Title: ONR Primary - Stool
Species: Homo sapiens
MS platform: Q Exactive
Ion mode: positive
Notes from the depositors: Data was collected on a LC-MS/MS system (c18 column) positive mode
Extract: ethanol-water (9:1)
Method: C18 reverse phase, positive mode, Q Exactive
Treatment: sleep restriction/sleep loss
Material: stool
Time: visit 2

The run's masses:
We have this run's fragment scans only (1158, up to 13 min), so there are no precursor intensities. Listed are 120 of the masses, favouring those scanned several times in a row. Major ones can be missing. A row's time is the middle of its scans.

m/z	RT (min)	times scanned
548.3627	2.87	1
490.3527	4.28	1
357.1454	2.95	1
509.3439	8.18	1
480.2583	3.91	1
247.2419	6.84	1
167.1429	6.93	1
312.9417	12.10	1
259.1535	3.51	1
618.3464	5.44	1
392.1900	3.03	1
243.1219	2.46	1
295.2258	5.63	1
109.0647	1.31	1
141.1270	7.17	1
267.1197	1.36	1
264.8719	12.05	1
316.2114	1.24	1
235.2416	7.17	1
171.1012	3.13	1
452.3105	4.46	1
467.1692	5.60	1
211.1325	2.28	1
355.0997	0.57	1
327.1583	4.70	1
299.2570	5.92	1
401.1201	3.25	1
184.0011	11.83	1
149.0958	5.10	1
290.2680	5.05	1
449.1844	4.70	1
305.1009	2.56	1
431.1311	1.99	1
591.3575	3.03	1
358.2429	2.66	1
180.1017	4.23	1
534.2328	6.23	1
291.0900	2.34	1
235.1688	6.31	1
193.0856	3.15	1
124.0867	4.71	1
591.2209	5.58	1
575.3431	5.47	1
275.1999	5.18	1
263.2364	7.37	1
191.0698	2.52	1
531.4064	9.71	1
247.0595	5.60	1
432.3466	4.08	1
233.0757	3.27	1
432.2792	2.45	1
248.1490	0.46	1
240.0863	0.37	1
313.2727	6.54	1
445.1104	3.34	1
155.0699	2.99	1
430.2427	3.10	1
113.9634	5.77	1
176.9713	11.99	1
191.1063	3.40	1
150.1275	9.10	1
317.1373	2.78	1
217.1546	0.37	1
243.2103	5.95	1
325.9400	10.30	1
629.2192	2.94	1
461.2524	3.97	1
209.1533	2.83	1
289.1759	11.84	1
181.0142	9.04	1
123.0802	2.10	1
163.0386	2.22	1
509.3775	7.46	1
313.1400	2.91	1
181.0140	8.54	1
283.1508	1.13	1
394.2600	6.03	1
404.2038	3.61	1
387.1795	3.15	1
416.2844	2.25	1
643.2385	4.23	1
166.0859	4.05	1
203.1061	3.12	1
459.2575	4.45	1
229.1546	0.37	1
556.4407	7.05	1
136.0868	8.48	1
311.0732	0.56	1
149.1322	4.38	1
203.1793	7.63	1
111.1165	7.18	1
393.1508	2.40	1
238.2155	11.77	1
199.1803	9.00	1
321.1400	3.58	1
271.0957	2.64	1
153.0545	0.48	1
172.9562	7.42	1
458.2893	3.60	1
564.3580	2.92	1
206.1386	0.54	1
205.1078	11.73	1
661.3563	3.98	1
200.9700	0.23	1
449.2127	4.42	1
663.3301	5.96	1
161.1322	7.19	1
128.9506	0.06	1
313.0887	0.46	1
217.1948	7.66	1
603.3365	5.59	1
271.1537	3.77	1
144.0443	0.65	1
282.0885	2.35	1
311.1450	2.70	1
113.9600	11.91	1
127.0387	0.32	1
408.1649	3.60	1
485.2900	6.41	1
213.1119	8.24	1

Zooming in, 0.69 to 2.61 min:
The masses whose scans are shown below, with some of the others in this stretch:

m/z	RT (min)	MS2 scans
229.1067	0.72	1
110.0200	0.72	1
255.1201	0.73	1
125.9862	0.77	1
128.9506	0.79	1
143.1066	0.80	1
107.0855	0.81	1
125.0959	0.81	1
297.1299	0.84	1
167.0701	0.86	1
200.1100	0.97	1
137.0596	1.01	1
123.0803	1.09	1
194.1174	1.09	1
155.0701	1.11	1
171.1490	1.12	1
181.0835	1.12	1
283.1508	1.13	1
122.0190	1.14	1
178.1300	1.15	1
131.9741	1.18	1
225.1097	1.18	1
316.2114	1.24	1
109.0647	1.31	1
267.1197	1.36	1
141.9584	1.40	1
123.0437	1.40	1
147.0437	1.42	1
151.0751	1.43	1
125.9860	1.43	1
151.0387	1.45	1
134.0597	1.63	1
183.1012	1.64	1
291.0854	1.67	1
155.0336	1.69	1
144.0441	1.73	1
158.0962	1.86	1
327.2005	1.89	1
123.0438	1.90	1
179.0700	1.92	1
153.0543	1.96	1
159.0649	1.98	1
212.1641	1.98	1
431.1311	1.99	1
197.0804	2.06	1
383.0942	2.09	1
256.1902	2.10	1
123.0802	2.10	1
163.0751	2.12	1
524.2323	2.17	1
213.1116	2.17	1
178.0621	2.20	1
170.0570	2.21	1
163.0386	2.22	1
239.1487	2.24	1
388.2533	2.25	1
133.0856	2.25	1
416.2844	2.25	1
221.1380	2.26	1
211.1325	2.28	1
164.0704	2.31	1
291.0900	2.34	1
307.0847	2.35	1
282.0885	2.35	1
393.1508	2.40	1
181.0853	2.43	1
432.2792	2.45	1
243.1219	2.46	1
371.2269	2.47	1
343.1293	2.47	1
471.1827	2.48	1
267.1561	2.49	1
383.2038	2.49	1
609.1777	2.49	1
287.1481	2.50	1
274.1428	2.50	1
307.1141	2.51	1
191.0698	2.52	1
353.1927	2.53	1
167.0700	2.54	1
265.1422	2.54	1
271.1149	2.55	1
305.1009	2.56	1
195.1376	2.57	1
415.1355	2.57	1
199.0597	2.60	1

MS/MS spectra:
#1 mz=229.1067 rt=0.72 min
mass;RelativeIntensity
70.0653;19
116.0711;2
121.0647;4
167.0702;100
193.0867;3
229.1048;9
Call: Low-mass fragments fit 167.0702 C9H11O3+, 70.0653 C4H8N+. No confident formula. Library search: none.

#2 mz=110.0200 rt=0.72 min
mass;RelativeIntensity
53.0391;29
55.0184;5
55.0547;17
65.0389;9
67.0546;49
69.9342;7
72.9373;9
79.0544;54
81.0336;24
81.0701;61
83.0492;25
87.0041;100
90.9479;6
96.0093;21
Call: Likely inorganic or metal-containing ion. This scan alone may not settle the call. (p = 0.90)

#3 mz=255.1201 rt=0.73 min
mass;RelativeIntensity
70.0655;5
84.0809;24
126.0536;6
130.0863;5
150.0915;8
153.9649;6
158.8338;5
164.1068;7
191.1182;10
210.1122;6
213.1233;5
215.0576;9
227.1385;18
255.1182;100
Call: Low-mass fragments fit 164.1068 C10H14NO+, 150.0915 C9H12NO+, 130.0863 C6H12NO2+, 84.0809 C5H10N+, 70.0655 C4H8N+. No confident formula. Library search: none.

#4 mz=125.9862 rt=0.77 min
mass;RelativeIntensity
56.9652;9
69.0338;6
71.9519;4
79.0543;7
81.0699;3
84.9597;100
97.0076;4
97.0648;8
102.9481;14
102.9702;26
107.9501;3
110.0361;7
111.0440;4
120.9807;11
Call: Likely inorganic or metal-containing ion. (p = 0.80)

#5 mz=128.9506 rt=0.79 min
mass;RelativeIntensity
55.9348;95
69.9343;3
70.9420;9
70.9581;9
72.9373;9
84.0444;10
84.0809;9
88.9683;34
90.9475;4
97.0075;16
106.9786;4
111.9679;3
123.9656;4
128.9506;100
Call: Likely inorganic or metal-containing ion. (p = 0.80)

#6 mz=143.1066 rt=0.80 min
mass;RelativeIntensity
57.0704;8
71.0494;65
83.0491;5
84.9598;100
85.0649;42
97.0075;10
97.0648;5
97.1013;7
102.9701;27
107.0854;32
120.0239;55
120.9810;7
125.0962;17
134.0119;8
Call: Precursor loses H2O to 125.0962, 2 H2O to 107.0854. Fragment formulas: 125.0962 C8H13O+, 107.0854 C8H11+, 85.0649 C5H9O+, 71.0494 C4H7O+. The ion is C8H15O2+.

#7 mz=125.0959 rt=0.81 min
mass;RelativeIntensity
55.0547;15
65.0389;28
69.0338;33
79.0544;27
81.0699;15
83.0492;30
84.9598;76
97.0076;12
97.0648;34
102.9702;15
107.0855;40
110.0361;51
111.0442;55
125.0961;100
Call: Precursor loses H2O to 107.0855, C2H4 to 97.0648, C3H6 to 83.0492, C4H8 to 69.0338. Tentative composition C8H13O+.

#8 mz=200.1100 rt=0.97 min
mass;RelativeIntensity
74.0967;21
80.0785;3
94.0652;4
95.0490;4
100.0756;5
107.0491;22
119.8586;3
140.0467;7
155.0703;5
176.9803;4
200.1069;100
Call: Low-mass fragments fit 100.0756 C5H10NO+, 95.0490 C6H7O+, 94.0652 C6H8N+, 74.0967 C4H12N+. No confident formula. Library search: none.

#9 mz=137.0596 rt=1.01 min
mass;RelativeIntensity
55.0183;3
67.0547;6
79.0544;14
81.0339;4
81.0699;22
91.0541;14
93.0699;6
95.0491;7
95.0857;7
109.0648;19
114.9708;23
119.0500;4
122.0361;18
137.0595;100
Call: Precursor loses CO to 109.0648, C2H2O to 95.0491, CO2 to 93.0699, CH2O2 to 91.0541. Peaks explained: 109.0648 C7H9O+, 81.0699 C6H9+. The ion is C8H9O2+. (p = 1.00)

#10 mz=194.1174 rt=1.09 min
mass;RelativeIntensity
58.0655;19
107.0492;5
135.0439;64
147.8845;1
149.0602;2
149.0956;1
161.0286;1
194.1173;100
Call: Precursor loses C3H9N to 135.0439. Ion C11H16NO2+, likely [M]+ of C11H16NO2; structure open. (p = 0.88).
Possible structures for C11H16NO2 [M]+ (probability): (4-carboxyphenyl)methyl-trimethylazanium, C[N+](C)(C)Cc1ccc(C(=O)O)cc1 (0.54) | (3-carboxyphenyl)methyl-trimethylazanium, C[N+](C)(C)Cc1cccc(C(=O)O)c1 (0.06) | none of these (0.40)

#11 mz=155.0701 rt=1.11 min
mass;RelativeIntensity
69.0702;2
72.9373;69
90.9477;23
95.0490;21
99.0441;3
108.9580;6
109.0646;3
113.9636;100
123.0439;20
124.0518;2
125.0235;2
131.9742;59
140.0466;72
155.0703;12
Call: Precursor loses CH4O to 123.0439, C2H4O2 to 95.0490. Assigned ions: 123.0439 C7H7O2+, 95.0490 C6H7O+. Ion C8H11O3+, likely [M+H]+ of C8H10O3; structure open. Much of the strong signal is not assigned to this ion.

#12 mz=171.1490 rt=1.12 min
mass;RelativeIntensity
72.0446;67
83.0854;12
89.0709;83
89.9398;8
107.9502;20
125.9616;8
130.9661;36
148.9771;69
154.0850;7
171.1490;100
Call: Tentatively 3-Cyclohexyl-1,1-dimethylurea, CN(C)C(=O)NC1CCCCC1 (C9H18N2O, [M+H]+). (p = 0.60).
Possible structures for C9H18N2O [M+H]+ (probability): 3-Cyclohexyl-1,1-dimethylurea, CN(C)C(=O)NC1CCCCC1 (0.60) | none of these (0.40)

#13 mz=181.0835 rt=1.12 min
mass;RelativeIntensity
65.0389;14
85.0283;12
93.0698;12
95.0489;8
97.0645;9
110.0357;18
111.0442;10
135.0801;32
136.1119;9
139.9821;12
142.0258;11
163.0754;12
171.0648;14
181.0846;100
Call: Low-mass fragments fit 111.0442 C6H7O2+, 97.0645 C6H9O+, 85.0283 C4H5O2+. No confident formula. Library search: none.

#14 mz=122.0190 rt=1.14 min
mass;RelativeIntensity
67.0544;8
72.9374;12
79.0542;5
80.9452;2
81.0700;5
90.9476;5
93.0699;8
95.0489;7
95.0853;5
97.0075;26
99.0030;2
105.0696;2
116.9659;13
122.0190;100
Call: No confident formula. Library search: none.

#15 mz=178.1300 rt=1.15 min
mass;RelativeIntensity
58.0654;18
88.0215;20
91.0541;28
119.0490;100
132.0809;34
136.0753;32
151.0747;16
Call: Low-mass fragments fit 58.0654 C3H8N+. No confident formula. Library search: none.

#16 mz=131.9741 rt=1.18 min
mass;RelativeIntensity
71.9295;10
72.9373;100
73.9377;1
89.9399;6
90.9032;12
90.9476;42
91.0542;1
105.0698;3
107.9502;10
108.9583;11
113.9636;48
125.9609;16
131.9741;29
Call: Likely inorganic or metal-containing ion. (p = 0.80)

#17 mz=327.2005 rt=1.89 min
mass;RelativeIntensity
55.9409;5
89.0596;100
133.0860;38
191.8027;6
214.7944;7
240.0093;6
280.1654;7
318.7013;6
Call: Tentatively heptaethylene glycol, OCCOCCOCCOCCOCCOCCOCCO (C14H30O8, [M+H]+). (p = 0.64). Class: Organooxygen compounds.
Possible structures for C14H30O8 [M+H]+ (probability): heptaethylene glycol, OCCOCCOCCOCCOCCOCCOCCO (0.64) | none of these (0.36)

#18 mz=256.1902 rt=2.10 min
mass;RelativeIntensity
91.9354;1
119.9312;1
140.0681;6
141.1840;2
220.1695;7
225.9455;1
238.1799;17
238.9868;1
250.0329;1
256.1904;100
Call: Precursor loses H2O to 238.1799, 2 H2O to 220.1695. Tentative composition C14H26NO3+. (p = 0.72)

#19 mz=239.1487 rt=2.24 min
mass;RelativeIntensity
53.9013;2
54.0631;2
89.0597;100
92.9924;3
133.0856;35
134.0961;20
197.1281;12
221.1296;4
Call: [M+H]+ of C10H22O6, probably pentaethylene glycol, OCCOCCOCCOCCOCCO. (p = 0.85). Class: Organooxygen compounds.
Possible structures for C10H22O6 [M+H]+ (probability): pentaethylene glycol, OCCOCCOCCOCCOCCO (0.85) | none of these (0.15)

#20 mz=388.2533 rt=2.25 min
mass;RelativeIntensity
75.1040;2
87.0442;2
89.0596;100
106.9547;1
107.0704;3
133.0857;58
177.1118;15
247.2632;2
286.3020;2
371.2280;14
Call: Precursor loses NH3 to 371.2280. [M+NH4]+ of C16H34O9, probably Octaethylene glycol, OCCOCCOCCOCCOCCOCCOCCOCCO. (p = 0.90). Class: Organooxygen compounds.
Possible structures for C16H34O9 [M+NH4]+ (probability): Octaethylene glycol, OCCOCCOCCOCCOCCOCCOCCOCCO (0.90) | none of these (0.10)

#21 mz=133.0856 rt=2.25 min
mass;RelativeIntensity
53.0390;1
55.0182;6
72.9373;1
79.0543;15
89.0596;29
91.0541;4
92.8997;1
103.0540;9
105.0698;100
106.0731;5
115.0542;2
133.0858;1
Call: Precursor loses 3 H2O to 79.0543. Assigned product ions: 89.0596 C4H9O2+, 79.0543 C6H7+, 55.0182 C3H3O+. The ion is C6H13O3+. Possibly formed in the source.

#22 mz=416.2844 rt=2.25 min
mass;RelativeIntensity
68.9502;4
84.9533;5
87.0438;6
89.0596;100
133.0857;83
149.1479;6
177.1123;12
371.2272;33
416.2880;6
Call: Precursor loses C2H7N to 371.2272. Ion C18H42NO9+, likely [M+NH4]+ of C18H38O9; structure open. (p = 0.83). Class: Organooxygen compounds.
Possible structures for C18H38O9 [M+NH4]+ (probability): 3,6,9,12,15,18,21,24-octaoxahexacosan-1-ol, CCOCCOCCOCCOCCOCCOCCOCCOCCO (0.41) | none of these (0.59)

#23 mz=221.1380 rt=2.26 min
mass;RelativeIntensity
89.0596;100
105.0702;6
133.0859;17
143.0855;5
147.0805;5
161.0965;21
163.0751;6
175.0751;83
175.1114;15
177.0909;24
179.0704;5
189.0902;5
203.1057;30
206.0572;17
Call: Assigned product ions: 133.0859 C6H13O3+, 105.0702 C8H9+, 89.0596 C4H9O2+. Ion C10H21O5+, likely [M+H]+ of C10H20O5; structure open.

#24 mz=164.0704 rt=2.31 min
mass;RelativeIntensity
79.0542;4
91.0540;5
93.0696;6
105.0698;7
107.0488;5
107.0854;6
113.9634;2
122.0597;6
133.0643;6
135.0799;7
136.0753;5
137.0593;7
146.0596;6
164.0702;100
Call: Peaks explained: 146.0596 C9H8NO+, 137.0593 C8H9O2+, 105.0698 C8H9+, 93.0696 C7H9+. The ion is C9H10NO2+. (p = 0.99)

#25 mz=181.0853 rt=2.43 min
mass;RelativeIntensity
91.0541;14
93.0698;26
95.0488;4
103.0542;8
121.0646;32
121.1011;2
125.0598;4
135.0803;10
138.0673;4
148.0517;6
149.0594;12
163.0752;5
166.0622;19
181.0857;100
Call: Assigned product ions: 121.0646 C8H9O+, 93.0698 C7H9+. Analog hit: Vanylglycol | COc1cc(C(O)CO)ccc1O | [M+H-H2O]+ | delta +14.0157 | +CH2. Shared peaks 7, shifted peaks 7. That gives C10H13O3+. The formula is firmer than the structure.

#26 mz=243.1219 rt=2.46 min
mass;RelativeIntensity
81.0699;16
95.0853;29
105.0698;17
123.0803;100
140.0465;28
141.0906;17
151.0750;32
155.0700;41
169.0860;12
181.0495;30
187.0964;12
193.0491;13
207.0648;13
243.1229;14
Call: The ion is C12H19O5+. (p = 0.99)

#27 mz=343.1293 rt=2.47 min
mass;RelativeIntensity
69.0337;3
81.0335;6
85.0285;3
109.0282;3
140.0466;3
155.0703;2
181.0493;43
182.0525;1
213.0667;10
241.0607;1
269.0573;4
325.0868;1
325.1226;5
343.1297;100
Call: C16H24O6P+ fits the precursor's mass; [M+H]+ of C16H23O6P. Structure not assigned.

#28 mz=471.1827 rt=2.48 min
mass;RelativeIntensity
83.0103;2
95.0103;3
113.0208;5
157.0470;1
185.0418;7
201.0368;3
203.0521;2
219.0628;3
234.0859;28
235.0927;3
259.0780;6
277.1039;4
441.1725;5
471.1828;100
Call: Assigned ions: 441.1725 C19H30NaO10+, 277.1039 C13H18NaO5+, 259.0780 C9H16NaO7+, 201.0368 C6H10NaO6+, 185.0418 C6H10NaO5+, 113.0208 C3H6NaO3+. Ion C20H32NaO11+, likely [M+Na]+ of C20H32O11; structure open. (p = 1.00). Class: Benzene and substituted derivatives.
Possible structures for C20H32O11 [M+Na]+ (probability): COc1cc(CCCO)cc(OC)c1OC(CO)COC1OC(CO)C(O)C(O)C1O (in silico) (0.19) | COc1cc(OC(CO)COC2OC(CO)C(O)C(O)C2O)c(OC)cc1CCCO (0.13) | none of these (0.68)

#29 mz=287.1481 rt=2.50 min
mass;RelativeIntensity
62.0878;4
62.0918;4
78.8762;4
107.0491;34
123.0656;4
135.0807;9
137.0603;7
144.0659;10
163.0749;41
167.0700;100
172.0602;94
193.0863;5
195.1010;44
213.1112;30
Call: Ion C14H23O6+, likely [M+H]+ of C14H22O6; structure open. (p = 0.79).
Possible structures for C14H22O6 [M+H]+ (probability): COc1cc(CCCO)cc(OC)c1OC(CO)CO (0.29) | none of these (0.71)

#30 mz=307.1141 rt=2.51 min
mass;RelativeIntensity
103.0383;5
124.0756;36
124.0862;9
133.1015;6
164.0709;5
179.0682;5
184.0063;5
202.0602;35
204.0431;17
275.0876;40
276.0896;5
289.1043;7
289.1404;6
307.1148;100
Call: Precursor loses H2O to 289.1043, CH4O to 275.0876. Tentative composition C14H20NaO6+. This scan alone may not settle the call.

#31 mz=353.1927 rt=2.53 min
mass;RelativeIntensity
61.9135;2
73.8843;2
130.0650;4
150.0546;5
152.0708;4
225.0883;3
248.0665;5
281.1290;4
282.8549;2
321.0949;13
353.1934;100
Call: Tentative composition C17H30NaO6+. This scan alone may not settle the call.

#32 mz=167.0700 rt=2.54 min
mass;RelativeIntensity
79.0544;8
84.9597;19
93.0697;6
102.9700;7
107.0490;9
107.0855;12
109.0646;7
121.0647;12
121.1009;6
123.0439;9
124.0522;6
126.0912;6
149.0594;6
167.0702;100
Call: Precursor loses H2O to 149.0594, CH2O2 to 121.0647, C2H4O2 to 107.0490, C2H2O3 to 93.0697. Fragment formulas: 123.0439 C7H7O2+, 121.0647 C8H9O+, 107.0490 C7H7O+, 79.0544 C6H7+. The ion is C9H11O3+. Possibly formed in the source. (p = 1.00)

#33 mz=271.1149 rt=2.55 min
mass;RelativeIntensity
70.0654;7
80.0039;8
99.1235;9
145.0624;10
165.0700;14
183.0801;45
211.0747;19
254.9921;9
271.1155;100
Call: Low-mass fragments fit 165.0700 C13H9+, 70.0654 C4H8N+. No confident formula. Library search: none.

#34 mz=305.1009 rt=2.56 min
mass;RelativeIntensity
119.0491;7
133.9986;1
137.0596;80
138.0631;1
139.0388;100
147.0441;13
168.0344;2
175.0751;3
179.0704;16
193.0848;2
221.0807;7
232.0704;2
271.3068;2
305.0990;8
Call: Tentatively Symplocosidin, COc1cc(C2Oc3cc(O)cc(O)c3CC2O)ccc1O (C16H16O6, [M+H]+). (p = 0.58). Class: Flavonoids.
Possible structures for C16H16O6 [M+H]+ (probability): Symplocosidin, COc1cc(C2Oc3cc(O)cc(O)c3CC2O)ccc1O (0.58) | 4'-O-Methylcatechin, COc1ccc(C2Oc3cc(O)cc(O)c3CC2O)cc1O (0.10) | none of these (0.32)

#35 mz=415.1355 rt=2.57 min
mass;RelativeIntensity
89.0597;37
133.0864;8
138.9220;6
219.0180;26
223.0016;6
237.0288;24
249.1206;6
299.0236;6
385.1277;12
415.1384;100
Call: Tentative composition C20H24NaO8+. Another ion of the same compound would help confirm this.

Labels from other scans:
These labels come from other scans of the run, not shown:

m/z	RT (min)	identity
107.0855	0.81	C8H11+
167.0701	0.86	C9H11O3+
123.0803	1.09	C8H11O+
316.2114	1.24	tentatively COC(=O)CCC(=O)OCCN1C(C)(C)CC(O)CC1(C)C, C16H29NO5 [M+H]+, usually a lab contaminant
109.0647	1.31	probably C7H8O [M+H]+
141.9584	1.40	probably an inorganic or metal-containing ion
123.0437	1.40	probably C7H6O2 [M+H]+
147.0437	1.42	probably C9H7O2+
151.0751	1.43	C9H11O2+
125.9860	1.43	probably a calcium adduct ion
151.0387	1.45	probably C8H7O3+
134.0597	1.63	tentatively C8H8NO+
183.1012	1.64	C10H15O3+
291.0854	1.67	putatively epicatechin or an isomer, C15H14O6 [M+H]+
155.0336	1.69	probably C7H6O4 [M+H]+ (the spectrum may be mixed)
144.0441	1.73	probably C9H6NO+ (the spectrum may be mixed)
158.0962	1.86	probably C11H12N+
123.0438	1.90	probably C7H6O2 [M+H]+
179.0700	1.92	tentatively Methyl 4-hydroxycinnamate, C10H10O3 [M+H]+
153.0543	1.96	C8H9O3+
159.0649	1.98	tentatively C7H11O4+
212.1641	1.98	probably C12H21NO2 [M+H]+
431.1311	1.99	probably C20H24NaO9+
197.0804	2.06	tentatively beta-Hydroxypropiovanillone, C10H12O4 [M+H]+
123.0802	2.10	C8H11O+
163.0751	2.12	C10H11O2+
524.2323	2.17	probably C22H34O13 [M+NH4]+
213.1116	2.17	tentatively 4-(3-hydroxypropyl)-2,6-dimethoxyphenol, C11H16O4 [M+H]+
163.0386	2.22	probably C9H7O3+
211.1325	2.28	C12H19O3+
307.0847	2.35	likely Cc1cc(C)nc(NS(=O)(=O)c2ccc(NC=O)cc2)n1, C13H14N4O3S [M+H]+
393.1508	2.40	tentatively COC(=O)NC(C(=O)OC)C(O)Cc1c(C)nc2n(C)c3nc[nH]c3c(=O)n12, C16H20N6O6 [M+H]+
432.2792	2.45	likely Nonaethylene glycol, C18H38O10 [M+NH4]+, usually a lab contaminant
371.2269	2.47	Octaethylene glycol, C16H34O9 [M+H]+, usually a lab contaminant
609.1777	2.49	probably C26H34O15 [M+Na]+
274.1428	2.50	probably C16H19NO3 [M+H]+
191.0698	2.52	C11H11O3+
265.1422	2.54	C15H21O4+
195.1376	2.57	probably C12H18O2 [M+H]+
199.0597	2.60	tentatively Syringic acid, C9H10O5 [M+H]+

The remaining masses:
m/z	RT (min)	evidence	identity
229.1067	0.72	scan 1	unknown
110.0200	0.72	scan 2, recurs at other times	probably an inorganic or metal-containing ion (perhaps background, or a peak's tail)
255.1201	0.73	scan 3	unknown
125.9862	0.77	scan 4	probably an inorganic or metal-containing ion
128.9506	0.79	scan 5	probably an inorganic or metal-containing ion
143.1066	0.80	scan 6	probably C8H15O2+
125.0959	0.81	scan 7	tentatively C8H13O+
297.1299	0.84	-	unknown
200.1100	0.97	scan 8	unknown
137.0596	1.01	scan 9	C8H9O2+
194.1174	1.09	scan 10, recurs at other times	probably C11H16NO2 [M]+ (perhaps background, or a peak's tail)
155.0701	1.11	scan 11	probably C8H10O3 [M+H]+ (the spectrum may be mixed)
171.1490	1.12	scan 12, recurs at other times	tentatively 3-Cyclohexyl-1,1-dimethylurea, C9H18N2O [M+H]+ (perhaps background, or a peak's tail)
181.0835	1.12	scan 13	unknown
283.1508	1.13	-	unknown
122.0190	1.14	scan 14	unknown
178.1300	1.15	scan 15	unknown
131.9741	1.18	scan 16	probably an inorganic or metal-containing ion
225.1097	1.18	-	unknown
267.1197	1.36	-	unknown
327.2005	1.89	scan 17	tentatively heptaethylene glycol, C14H30O8 [M+H]+, usually a lab contaminant
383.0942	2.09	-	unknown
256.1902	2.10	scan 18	tentatively C14H26NO3+
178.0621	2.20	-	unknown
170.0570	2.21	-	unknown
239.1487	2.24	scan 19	likely pentaethylene glycol, C10H22O6 [M+H]+, usually a lab contaminant
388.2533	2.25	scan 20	likely Octaethylene glycol, C16H34O9 [M+NH4]+, usually a lab contaminant
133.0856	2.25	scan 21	probably C6H13O3+
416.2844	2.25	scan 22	probably C18H38O9 [M+NH4]+
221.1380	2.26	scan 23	probably C10H20O5 [M+H]+
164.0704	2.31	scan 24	C9H10NO2+
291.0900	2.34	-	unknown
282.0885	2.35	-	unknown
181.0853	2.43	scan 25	C10H13O3+
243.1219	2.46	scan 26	C12H19O5+
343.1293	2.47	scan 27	probably C16H23O6P [M+H]+
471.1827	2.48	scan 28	probably C20H32O11 [M+Na]+
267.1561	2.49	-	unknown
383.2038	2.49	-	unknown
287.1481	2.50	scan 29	probably C14H22O6 [M+H]+
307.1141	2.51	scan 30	tentatively C14H20NaO6+
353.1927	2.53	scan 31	tentatively C17H30NaO6+
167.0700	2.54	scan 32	C9H11O3+
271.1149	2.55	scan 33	unknown
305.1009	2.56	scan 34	tentatively Symplocosidin, C16H16O6 [M+H]+
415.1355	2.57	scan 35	tentatively C20H24NaO8+